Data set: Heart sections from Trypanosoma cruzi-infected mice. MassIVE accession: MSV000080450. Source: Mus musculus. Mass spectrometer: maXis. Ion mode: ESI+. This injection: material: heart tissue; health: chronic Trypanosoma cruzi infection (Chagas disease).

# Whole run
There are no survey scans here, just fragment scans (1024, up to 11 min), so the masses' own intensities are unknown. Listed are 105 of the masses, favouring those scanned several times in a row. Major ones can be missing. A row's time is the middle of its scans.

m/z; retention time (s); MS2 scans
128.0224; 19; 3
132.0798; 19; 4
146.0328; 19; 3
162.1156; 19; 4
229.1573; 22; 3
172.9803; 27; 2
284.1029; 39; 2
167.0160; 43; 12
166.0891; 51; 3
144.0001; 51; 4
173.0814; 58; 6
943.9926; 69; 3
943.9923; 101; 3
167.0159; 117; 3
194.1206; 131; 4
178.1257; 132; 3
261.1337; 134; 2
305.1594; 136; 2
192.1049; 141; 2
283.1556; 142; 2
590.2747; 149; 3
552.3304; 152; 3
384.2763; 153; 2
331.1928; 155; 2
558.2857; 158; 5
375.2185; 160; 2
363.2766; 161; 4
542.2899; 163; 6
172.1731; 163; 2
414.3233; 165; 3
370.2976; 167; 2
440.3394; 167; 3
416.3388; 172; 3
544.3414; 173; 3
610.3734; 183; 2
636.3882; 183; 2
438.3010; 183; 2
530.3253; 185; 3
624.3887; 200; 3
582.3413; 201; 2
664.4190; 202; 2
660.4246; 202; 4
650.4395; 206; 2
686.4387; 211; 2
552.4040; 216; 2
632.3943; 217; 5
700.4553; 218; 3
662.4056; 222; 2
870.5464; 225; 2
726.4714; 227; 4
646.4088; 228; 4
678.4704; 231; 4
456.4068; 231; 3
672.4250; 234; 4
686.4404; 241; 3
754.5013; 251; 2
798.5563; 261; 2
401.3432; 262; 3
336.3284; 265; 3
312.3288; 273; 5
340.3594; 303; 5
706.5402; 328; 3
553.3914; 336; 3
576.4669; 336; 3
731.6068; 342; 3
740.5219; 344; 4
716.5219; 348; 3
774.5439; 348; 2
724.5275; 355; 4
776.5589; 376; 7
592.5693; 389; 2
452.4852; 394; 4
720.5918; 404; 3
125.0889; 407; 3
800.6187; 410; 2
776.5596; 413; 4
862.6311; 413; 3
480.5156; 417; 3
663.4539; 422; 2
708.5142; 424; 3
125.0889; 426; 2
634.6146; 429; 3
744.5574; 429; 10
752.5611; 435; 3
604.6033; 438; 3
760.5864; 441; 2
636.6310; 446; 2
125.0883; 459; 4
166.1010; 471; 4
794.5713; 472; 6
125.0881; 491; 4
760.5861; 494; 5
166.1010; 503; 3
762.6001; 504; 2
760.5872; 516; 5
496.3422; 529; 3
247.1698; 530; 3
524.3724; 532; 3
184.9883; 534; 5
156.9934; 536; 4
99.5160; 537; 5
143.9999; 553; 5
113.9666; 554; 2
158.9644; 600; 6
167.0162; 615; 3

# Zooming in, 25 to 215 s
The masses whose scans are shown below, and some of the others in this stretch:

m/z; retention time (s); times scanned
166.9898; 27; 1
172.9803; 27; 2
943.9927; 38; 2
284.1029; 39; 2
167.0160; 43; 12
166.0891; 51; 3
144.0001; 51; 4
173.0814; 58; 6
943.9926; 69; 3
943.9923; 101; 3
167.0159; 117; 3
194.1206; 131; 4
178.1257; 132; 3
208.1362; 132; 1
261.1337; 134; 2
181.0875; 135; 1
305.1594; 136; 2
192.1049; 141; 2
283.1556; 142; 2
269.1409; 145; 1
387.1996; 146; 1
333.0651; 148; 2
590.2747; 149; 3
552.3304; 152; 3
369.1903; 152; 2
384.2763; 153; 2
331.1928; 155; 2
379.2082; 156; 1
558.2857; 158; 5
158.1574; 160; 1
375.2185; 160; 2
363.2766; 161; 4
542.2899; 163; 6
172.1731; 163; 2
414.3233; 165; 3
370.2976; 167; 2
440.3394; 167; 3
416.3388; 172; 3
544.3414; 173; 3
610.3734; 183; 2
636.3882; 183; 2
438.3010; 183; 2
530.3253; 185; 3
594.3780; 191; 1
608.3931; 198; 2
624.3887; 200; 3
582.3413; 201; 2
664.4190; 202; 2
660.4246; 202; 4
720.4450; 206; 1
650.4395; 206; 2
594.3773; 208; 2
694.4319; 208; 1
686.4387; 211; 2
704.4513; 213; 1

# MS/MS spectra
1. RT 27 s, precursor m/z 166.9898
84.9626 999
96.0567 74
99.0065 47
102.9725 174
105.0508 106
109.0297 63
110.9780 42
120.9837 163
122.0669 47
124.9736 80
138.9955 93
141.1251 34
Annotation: Reads as inorganic or metal-containing ion.

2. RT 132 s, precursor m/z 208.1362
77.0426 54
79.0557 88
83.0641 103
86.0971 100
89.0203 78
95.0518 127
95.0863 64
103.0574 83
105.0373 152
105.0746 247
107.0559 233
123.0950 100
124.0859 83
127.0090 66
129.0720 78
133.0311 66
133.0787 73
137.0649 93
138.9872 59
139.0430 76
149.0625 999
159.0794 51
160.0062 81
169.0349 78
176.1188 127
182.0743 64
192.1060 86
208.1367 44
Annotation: Mass differences fit C3H9N to 149.0625. Fragments with one fitting formula: 86.0971 C5H12N+. Candidate ion formulas, none certain: C9H22NO2S+, score 0.17.

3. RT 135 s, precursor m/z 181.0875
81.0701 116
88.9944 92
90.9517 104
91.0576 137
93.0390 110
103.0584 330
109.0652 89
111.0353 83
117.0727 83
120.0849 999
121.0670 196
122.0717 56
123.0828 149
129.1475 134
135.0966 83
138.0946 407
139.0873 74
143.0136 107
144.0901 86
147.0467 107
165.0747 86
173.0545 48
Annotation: Mass differences fit C2H4O2 to 121.0670. Fragments with one fitting formula: 81.0701 C6H9+.

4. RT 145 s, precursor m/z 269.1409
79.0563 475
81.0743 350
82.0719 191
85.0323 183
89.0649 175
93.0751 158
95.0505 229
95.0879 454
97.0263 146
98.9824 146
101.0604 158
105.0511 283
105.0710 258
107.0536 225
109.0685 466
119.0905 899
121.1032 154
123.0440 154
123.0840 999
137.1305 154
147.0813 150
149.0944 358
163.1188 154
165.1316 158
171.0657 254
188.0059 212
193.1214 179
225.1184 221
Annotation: Best ion formula, uncertain: C14H21O5+. A better scan would help confirm this. Some main peaks are unassigned, so the spectrum may be mixed.

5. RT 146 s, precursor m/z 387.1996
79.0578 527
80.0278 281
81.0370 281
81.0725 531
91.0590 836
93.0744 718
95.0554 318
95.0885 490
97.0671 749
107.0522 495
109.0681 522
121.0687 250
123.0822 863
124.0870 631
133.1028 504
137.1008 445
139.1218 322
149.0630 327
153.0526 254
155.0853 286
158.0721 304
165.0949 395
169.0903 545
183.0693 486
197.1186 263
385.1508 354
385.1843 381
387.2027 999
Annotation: Fragments with one fitting formula: 155.0853 C12H11+.

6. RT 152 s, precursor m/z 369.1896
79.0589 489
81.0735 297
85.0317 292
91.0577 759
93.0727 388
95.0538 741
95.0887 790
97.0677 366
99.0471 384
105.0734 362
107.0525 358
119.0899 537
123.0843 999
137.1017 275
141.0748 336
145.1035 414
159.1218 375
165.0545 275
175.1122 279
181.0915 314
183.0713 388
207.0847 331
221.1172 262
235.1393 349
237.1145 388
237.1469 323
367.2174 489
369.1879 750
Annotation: Best ion formula, uncertain: C19H29O7+. A better scan would help confirm this. Some main peaks are unassigned, so the spectrum may be mixed.

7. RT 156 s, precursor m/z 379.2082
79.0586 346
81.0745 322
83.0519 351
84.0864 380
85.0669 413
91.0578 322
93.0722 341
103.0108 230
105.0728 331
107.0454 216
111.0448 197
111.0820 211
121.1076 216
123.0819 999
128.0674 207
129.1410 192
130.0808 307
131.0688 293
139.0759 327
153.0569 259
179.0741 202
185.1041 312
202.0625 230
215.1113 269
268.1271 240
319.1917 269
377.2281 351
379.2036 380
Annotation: Fragments with one fitting formula: 111.0448 C6H7O2+.

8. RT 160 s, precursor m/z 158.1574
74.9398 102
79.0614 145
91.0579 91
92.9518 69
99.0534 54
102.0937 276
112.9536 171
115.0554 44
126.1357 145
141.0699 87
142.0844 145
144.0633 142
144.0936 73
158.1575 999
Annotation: Mass differences fit C4H8 to 102.0937.

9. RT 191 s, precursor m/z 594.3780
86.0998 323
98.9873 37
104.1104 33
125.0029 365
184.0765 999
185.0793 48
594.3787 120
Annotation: Probably PC 21:1;O, C29H57NO9P, as [M]+.

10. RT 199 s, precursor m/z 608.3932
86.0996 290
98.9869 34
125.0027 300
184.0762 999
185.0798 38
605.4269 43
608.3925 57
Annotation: Tentatively the lipid PC 22:1;O (C30H58NO9P, [M+H]+).

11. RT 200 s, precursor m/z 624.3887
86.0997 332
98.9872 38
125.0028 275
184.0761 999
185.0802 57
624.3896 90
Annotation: Tentatively the lipid PC 22:1;O2 (C30H58NO10P, [M+H]+).

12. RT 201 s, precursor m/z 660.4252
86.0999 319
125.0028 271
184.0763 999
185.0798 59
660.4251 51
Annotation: Tentatively the lipid PC 26:2;O2 (C34H64NO10P, [M+H-H2O]+).

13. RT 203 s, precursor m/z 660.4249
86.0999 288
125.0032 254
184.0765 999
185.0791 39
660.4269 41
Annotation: Tentatively the lipid PC 26:2;O2 (C34H64NO10P, [M+H-H2O]+).

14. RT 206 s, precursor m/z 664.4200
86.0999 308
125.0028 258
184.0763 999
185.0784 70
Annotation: Best ion formula, uncertain: C33H63NO10P+.

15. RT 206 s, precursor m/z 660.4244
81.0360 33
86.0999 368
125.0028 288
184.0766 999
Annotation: Tentatively the lipid PC 26:2;O2 (C34H64NO10P, [M+H-H2O]+).

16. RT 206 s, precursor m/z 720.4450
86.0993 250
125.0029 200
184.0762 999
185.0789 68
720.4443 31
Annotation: Probably PC 28:3;O3, C36H66NO11P, as [M+H]+.

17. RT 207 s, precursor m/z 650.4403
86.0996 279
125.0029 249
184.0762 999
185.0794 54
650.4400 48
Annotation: Probably PC 25:1;O, C33H65NO9P, as [M]+.

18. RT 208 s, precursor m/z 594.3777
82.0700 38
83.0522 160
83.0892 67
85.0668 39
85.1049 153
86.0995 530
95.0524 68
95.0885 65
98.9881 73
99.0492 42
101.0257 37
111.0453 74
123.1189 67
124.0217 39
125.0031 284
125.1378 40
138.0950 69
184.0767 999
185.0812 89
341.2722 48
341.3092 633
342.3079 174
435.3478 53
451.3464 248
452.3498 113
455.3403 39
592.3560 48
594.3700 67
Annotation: The ion is C29H57NO9P+. A better scan would help confirm this.

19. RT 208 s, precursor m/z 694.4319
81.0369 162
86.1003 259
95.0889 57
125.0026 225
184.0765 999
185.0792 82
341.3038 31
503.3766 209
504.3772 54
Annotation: Candidate ion formulas, none certain: C34H65NO11P+, score 0.12.

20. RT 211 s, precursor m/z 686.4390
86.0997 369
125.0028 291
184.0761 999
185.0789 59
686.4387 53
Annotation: Best ion formula, uncertain: C36H65NO9P+. Likely class: Glycerophospholipids.

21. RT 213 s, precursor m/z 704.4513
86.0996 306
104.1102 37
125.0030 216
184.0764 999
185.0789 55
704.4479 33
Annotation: Tentatively the lipid PC 28:3;O2 (C36H66NO10P, [M+H]+).

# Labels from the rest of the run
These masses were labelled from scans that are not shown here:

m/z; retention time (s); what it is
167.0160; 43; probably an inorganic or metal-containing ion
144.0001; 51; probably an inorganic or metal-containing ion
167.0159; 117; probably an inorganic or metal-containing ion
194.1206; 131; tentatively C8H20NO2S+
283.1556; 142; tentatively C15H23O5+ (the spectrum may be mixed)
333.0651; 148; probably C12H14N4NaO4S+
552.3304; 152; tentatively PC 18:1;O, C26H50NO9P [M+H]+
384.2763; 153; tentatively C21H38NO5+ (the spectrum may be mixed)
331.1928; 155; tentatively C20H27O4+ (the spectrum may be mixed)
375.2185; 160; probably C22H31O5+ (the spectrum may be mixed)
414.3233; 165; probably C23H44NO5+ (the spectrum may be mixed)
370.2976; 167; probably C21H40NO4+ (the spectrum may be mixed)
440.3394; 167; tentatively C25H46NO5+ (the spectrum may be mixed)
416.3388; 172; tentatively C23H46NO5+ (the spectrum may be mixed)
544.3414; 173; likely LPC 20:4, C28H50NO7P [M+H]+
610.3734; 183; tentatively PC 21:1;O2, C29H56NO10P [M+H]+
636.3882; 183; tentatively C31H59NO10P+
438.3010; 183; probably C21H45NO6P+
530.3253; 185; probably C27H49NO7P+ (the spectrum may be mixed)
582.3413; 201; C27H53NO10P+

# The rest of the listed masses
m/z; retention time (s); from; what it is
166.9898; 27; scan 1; probably an inorganic or metal-containing ion
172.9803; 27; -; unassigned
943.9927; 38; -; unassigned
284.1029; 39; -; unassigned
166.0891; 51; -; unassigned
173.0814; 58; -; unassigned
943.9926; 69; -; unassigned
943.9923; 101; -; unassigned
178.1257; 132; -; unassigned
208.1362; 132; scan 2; unassigned
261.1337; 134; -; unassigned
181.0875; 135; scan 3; unassigned
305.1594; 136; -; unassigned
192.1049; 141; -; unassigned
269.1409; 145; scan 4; tentatively C14H21O5+ (the spectrum may be mixed)
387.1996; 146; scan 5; unassigned
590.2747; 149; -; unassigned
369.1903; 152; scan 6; tentatively C19H29O7+ (the spectrum may be mixed)
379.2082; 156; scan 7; unassigned
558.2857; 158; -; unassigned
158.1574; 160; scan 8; unassigned
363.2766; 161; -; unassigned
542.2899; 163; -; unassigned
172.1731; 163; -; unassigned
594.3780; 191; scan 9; likely PC 21:1;O, C29H57NO9P [M]+
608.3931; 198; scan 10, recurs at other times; tentatively PC 22:1;O, C30H58NO9P [M+H]+ (perhaps background, or a peak's tail)
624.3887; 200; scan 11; tentatively PC 22:1;O2, C30H58NO10P [M+H]+
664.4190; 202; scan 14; tentatively C33H63NO10P+
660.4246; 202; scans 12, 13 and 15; tentatively PC 26:2;O2, C34H64NO10P [M+H-H2O]+
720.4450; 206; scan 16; likely PC 28:3;O3, C36H66NO11P [M+H]+
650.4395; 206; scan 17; likely PC 25:1;O, C33H65NO9P [M]+
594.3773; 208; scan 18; probably C29H57NO9P+
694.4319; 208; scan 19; unassigned
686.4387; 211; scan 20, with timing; probably [M+H-H2O]+ of the molecule that gives 704.4513 (tentatively PC 28:3;O2)
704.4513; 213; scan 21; tentatively PC 28:3;O2, C36H66NO10P [M+H]+

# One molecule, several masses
- At 213 s, 2 masses probably come from one molecule, tentatively PC 28:3;O2 (C36H66NO10P): 704.4513 [M+H]+ and 686.4387 [M+H-H2O]+.